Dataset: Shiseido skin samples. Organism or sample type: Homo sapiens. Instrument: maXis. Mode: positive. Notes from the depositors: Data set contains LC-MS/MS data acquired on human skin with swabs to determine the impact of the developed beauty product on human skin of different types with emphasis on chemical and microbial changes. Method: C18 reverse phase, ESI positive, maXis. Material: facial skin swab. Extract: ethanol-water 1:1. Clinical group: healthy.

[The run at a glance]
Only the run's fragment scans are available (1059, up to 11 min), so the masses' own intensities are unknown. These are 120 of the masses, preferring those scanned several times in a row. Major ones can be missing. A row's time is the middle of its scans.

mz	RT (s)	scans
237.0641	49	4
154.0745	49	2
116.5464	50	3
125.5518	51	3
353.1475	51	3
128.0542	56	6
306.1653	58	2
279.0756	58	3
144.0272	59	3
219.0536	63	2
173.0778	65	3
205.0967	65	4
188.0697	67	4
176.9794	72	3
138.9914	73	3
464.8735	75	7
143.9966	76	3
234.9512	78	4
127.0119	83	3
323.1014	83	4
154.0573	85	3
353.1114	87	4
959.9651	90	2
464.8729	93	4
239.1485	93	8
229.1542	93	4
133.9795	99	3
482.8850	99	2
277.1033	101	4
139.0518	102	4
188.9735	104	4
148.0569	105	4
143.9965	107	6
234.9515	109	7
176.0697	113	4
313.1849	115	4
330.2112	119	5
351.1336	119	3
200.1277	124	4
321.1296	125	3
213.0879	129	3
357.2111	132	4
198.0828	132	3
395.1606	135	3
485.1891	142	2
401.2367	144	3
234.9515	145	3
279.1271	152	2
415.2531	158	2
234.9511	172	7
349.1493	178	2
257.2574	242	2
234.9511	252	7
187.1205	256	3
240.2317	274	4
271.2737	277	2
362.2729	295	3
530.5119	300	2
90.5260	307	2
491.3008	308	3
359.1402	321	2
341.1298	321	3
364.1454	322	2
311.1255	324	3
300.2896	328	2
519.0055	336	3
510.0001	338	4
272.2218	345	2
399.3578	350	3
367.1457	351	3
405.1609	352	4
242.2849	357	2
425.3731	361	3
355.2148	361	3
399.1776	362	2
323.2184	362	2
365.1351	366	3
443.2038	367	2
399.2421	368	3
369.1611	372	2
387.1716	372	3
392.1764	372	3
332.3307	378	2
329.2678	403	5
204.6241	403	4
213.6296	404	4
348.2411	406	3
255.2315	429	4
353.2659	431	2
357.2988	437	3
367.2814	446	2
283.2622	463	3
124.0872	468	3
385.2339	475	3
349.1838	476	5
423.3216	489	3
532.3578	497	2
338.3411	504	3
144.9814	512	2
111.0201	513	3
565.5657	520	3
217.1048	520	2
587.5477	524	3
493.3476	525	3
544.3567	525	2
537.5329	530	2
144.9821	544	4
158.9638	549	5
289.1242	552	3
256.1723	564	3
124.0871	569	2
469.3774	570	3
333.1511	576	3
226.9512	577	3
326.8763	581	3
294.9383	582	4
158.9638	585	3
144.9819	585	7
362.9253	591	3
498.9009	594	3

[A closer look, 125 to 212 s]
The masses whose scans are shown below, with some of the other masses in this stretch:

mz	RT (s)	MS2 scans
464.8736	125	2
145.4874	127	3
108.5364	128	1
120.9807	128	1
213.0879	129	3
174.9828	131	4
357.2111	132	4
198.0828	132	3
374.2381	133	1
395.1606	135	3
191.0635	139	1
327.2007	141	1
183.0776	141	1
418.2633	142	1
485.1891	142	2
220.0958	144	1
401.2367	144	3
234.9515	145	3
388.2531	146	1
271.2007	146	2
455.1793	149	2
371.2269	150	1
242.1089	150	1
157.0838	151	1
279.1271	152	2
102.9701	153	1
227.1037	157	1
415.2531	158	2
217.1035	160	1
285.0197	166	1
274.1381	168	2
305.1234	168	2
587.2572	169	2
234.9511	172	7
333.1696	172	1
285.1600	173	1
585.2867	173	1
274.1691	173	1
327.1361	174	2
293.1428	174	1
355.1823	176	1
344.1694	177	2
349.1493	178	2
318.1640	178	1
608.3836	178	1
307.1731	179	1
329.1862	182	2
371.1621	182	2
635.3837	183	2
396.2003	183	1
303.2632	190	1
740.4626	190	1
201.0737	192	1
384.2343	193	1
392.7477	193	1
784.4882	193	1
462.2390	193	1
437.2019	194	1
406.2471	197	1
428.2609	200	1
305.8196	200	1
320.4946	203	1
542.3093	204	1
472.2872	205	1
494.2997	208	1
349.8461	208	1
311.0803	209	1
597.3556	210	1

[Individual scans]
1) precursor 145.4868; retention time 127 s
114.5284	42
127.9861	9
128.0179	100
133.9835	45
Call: Reads as inorganic or metal-containing ion. A better scan would help confirm this. Confidence 0.76.

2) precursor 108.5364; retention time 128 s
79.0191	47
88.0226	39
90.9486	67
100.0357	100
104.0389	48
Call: Reads as inorganic or metal-containing ion. A better scan would help confirm this. Confidence 0.63.

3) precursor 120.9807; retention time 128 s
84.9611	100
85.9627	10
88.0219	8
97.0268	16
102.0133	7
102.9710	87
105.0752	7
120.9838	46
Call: Reads as inorganic or metal-containing ion. A better scan would help confirm this. Confidence 0.60.

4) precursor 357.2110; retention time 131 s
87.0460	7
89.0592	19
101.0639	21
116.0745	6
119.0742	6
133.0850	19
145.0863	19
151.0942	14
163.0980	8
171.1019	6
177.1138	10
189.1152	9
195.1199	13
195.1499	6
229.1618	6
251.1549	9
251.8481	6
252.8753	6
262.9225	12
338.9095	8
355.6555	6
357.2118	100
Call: Ion formula probably C15H33O9+. A better scan would help confirm this.

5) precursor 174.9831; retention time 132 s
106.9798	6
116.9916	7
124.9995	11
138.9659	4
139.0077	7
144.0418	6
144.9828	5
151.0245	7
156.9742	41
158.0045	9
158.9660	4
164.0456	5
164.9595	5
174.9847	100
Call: Reads as inorganic or metal-containing ion. A better scan would help confirm this. Confidence 0.73.

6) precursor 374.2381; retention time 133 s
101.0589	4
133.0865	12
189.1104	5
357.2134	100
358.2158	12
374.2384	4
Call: Ion formula probably C15H36NO9+. This ion alone may not settle the call. Confidence 0.66.
Peak assignments: 101.0589 C5H9O2+ | 133.0865 C6H13O3+ | 189.1104 C9H17O4+ | 357.2134 C15H33O9+ | 374.2384 C15H36NO9+ precursor

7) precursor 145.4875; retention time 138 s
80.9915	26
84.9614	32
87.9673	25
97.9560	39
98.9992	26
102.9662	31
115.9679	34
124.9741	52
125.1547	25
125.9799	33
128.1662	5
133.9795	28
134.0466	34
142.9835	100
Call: Reads as inorganic or metal-containing ion. A better scan would help confirm this. Confidence 0.61.

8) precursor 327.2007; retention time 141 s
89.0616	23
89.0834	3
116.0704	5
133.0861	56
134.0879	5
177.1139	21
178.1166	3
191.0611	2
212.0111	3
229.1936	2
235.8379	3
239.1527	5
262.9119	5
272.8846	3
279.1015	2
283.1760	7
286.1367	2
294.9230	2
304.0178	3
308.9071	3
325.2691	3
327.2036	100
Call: [M+H]+ of C14H30O8; best candidate, uncertain: heptaethylene glycol, OCCOCCOCCOCCOCCOCCOCCO. A better scan would help confirm this. Confidence 0.54.
Peak assignments: 89.0616 C4H9O2+ | 133.0861 C6H13O3+ | 177.1139 C8H17O4+ | 283.1760 C12H27O7+ | 327.2036 C14H31O8+ precursor
Structure candidates for C14H30O8 [M+H]+, most likely first: heptaethylene glycol, OCCOCCOCCOCCOCCOCCOCCO, p=54% | not listed, p=46%

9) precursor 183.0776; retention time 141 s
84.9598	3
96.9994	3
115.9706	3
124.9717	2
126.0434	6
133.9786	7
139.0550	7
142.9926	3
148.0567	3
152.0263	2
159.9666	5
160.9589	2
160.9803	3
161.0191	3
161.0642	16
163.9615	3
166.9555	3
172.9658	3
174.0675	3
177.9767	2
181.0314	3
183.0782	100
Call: Reads as inorganic or metal-containing ion. A better scan would help confirm this. Confidence 0.73.

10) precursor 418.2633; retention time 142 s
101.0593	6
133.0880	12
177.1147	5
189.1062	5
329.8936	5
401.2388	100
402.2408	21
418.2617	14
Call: Ion formula probably C17H40NO10+. This ion alone may not settle the call. Confidence 0.89.
Peak assignments: 101.0593 C5H9O2+ | 401.2388 C17H37O10+ | 418.2617 C17H40NO10+ precursor

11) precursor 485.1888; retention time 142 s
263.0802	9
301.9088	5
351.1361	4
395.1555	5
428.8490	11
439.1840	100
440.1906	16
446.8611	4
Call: Neutral losses: CH2O2 to 439.1840. Formula candidates: C25H29N2O8+ 0.15.

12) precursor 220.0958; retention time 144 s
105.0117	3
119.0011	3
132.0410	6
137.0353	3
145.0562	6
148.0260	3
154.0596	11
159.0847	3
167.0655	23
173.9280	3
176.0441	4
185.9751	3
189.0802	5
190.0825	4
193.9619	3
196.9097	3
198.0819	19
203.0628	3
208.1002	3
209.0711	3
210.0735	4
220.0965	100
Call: Ion formula probably C12H14NO3+. A better scan would help confirm this.

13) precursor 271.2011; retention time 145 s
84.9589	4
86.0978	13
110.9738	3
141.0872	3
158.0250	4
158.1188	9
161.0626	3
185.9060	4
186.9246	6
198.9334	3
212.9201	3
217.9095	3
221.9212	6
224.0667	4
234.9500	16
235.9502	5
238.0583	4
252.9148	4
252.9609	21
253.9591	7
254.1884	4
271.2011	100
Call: Ion formula C14H27N2O3+; adduct and structure open. A better scan would help confirm this.

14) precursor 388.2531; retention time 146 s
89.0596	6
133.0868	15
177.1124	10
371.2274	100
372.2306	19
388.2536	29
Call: [M+NH4]+ of C16H34O9, probably Octaethylene glycol, OCCOCCOCCOCCOCCOCCOCCOCCO. Confidence 0.89. Likely class: Organooxygen compounds.
Peak assignments: 89.0596 C4H9O2+ from *CCOCCO | 133.0868 C6H13O3+ from *CCOCCOCCO | 177.1124 C8H17O4+ from *CCOCCOCCOCCO | 371.2274 C16H35O9+ | 388.2536 C16H38NO9+ precursor
Structure candidates for C16H34O9 [M+NH4]+, most likely first: Octaethylene glycol, OCCOCCOCCOCCOCCOCCOCCOCCO, p=89% | not listed, p=11%

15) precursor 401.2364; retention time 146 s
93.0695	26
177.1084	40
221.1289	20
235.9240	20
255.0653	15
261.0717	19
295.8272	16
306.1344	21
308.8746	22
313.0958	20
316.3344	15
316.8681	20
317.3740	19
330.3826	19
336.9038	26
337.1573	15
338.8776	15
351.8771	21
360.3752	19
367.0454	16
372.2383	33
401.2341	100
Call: Ion formula probably C17H37O10+. A better scan would help confirm this. Much of the strong signal is not assigned to this ion.

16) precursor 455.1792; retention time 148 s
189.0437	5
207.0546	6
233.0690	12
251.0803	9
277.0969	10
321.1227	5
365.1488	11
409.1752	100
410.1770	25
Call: Reads as metal adduct ion. Confidence 0.56.

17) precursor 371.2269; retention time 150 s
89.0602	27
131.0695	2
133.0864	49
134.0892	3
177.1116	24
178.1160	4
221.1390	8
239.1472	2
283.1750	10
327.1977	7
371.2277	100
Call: Elutes with scan 14, and together they fit one molecule, C16H34O9, as [M+NH4]+ there and [M+H]+ here. The ion is then C16H35O9+.
Peak assignments: 89.0602 C4H9O2+ | 131.0695 C6H11O3+ | 133.0864 C6H13O3+ | 177.1116 C8H17O4+ | 221.1390 C10H21O5+ | 239.1472 C10H23O6+ | 283.1750 C12H27O7+ | 371.2277 C16H35O9+ precursor

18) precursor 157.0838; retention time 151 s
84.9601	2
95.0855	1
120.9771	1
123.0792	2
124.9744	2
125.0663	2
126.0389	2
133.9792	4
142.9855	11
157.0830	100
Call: Reads as inorganic or metal-containing ion. A better scan would help confirm this. Confidence 0.51.

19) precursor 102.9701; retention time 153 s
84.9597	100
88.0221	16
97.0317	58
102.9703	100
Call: Reads as inorganic or metal-containing ion. A better scan would help confirm this. Confidence 0.76.

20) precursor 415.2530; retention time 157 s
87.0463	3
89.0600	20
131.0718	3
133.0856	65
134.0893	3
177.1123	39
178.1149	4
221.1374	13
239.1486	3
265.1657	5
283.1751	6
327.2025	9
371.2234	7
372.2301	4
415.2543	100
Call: Neutral formula C18H38O10 ([M+H]+); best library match Nonaethylene glycol, SMILES OCCOCCOCCOCCOCCOCCOCCOCCOCCO. Class: Organic oxygen compounds > Organooxygen compounds.
Peak assignments: 89.0600 C4H9O2+ from *CCOCCO | 131.0718 C6H11O3+ | 133.0856 C6H13O3+ from *CCOCCOCCO | 177.1123 C8H17O4+ from *CCOCCOCCOCCO | 221.1374 C10H21O5+ from *CCOCCOCCOCCOCCO | 239.1486 C10H23O6+ from *OCCOCCOCCOCCOCCO | 265.1657 C12H25O6+ from *CCOCCOCCOCCOCCOCCO | 283.1751 C12H27O7+ from *OCCOCCOCCOCCOCCOCCO | 327.2025 C14H31O8+ from *OCCOCCOCCOCCOCCOCCOCCO | 415.2543 C18H39O10+ precursor

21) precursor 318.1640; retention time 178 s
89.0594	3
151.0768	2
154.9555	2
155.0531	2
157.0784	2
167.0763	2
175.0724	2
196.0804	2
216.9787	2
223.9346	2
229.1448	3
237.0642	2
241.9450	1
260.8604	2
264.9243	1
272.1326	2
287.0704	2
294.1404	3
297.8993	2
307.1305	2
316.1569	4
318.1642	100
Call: Ion formula probably C16H25NNaO4+. This ion alone may not settle the call.

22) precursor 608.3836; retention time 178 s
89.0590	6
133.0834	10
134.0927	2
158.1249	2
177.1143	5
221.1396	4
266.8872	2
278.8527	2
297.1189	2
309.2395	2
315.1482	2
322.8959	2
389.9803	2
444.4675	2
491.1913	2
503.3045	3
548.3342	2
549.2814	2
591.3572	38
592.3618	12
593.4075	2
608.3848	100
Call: [M+NH4]+ of C26H54O14: HO-PEG13-OH, OCCOCCOCCOCCOCCOCCOCCOCCOCCOCCOCCOCCOCCO. Confidence 1.00.
Peak assignments: 89.0590 C4H9O2+ from *CCOCCO | 221.1396 C10H21O5+ from *CCOCCOCCOCCOCCO | 297.1189 C11H21O9+ | 309.2395 C19H33O3+ | 503.3045 C22H47O12+ from *OCCOCCOCCOCCOCCOCCOCCOCCOCCOCCOCCO | 548.3342 C23H50NO13+ | 591.3572 C26H55O14+ | 608.3848 C26H58NO14+ precursor
Structure candidates for C26H54O14 [M+NH4]+, most likely first: HO-PEG13-OH, OCCOCCOCCOCCOCCOCCOCCOCCOCCOCCOCCOCCOCCO, p=100% | not listed, p=0%

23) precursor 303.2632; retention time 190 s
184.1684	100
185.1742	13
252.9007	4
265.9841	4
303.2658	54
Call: Formula candidates: C16H35N2O3+ 0.21.

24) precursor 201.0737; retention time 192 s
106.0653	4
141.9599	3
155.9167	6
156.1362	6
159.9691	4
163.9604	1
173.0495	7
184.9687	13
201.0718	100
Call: Reads as inorganic or metal-containing ion. A better scan would help confirm this. Confidence 0.74.

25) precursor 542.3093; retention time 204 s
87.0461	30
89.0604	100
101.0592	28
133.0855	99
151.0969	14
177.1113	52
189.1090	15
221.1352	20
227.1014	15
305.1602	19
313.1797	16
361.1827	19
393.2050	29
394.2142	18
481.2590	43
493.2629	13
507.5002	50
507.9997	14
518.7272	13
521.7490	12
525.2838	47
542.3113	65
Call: Neutral losses: NH3 to 525.2838. Small ions: 89.0604 C4H9O2+, 87.0461 C4H7O2+. Commonly read as 89.0604 (polyethylene glycol unit), though other structures fit. Formula candidates: C26H44N3O9+ 0.19.

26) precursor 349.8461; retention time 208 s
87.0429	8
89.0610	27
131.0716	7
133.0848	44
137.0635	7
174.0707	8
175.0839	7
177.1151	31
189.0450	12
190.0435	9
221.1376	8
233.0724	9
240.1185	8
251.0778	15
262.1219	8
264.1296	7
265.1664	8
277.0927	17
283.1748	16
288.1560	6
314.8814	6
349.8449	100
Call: Small ions: 89.0610 C4H9O2+, 87.0429 C4H7O2+. Commonly read as 89.0610 (polyethylene glycol unit), though other structures fit.

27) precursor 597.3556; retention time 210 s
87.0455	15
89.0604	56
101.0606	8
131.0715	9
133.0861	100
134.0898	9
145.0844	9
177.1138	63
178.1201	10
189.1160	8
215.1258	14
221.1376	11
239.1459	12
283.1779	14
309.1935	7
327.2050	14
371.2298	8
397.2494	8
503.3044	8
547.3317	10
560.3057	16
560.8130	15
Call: Ion formula probably C28H53O13+. The call may need more than this one scan. Confidence 0.55.
Peak assignments: 87.0455 C4H7O2+ | 89.0604 C4H9O2+ | 101.0606 C5H9O2+ | 131.0715 C6H11O3+ | 133.0861 C6H13O3+ | 145.0844 C7H13O3+ | 177.1138 C8H17O4+ | 215.1258 C11H19O4+ | 221.1376 C10H21O5+ | 239.1459 C17H19O+ | 283.1779 C12H27O7+ | 309.1935 C14H29O7+ | 327.2050 C14H31O8+ | 371.2298 C16H35O9+ | 503.3044 C22H47O12+ | 547.3317 C24H51O13+

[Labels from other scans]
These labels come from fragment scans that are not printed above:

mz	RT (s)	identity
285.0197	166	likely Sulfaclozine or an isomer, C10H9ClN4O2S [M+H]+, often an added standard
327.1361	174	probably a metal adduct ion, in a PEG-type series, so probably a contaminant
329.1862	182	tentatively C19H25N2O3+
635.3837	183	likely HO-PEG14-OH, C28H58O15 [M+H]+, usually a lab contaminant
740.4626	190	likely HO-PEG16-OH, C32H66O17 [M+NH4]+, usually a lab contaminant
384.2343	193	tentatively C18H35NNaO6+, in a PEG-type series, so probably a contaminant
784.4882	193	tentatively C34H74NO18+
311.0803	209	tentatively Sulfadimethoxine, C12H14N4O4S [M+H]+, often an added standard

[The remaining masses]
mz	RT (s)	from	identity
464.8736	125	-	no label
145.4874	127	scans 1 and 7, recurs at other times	probably an inorganic or metal-containing ion (perhaps background, or a peak's tail)
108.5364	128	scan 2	probably an inorganic or metal-containing ion
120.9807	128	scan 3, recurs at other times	probably an inorganic or metal-containing ion (perhaps background, or a peak's tail)
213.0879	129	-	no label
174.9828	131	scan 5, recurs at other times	probably an inorganic or metal-containing ion (perhaps background, or a peak's tail)
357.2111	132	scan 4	tentatively C15H33O9+
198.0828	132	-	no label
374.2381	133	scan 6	tentatively C15H36NO9+
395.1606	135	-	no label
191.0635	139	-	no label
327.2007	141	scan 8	tentatively heptaethylene glycol, C14H30O8 [M+H]+, usually a lab contaminant
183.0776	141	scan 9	probably an inorganic or metal-containing ion
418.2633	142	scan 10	tentatively C17H40NO10+
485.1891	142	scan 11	no label
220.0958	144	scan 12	tentatively C12H14NO3+
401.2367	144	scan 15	tentatively C17H37O10+ (the spectrum may be mixed)
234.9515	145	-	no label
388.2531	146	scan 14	likely Octaethylene glycol, C16H34O9 [M+NH4]+, usually a lab contaminant
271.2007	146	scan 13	probably C14H27N2O3+
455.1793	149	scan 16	probably a metal adduct ion
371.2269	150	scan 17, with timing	probably [M+H]+ of the molecule that gives 388.2531 (likely Octaethylene glycol), usually a lab contaminant
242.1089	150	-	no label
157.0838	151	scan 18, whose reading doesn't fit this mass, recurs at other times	no label (perhaps background, or a peak's tail)
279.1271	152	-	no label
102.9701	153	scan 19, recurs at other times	probably an inorganic or metal-containing ion (perhaps background, or a peak's tail)
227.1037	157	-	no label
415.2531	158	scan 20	putatively Nonaethylene glycol, C18H38O10 [M+H]+, usually a lab contaminant
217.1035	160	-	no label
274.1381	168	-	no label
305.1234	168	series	probably an ethoxylated polymer, in a series with steps of C2H4O
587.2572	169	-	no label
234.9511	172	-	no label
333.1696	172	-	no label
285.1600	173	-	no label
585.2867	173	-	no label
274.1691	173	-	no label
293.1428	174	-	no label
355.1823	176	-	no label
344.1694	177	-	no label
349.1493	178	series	probably an ethoxylated polymer, in a series with steps of C2H4O
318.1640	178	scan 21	tentatively C16H25NNaO4+
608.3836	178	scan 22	HO-PEG13-OH, C26H54O14 [M+NH4]+, usually a lab contaminant
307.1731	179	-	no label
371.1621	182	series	probably an ethoxylated polymer, in a series with steps of C2H4O
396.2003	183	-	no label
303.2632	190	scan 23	no label
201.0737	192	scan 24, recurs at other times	probably an inorganic or metal-containing ion (perhaps background, or a peak's tail)
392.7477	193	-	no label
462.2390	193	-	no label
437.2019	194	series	probably an ethoxylated polymer, in a series with steps of C2H4O
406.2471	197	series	probably an ethoxylated polymer, in a series with steps of C2H4O
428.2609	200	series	probably an ethoxylated polymer, in a series with steps of C2H4O
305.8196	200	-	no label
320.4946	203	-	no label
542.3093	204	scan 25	no label
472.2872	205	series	probably an ethoxylated polymer, in a series with steps of C2H4O
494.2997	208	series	probably an ethoxylated polymer, in a series with steps of C2H4O
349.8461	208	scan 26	no label
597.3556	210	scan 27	tentatively C28H53O13+

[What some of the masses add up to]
- At 146 s, 2 masses probably come from one molecule, likely Octaethylene glycol (C16H34O9), usually a lab contaminant: 388.2531 [M+NH4]+ and 371.2269 [M+H]+.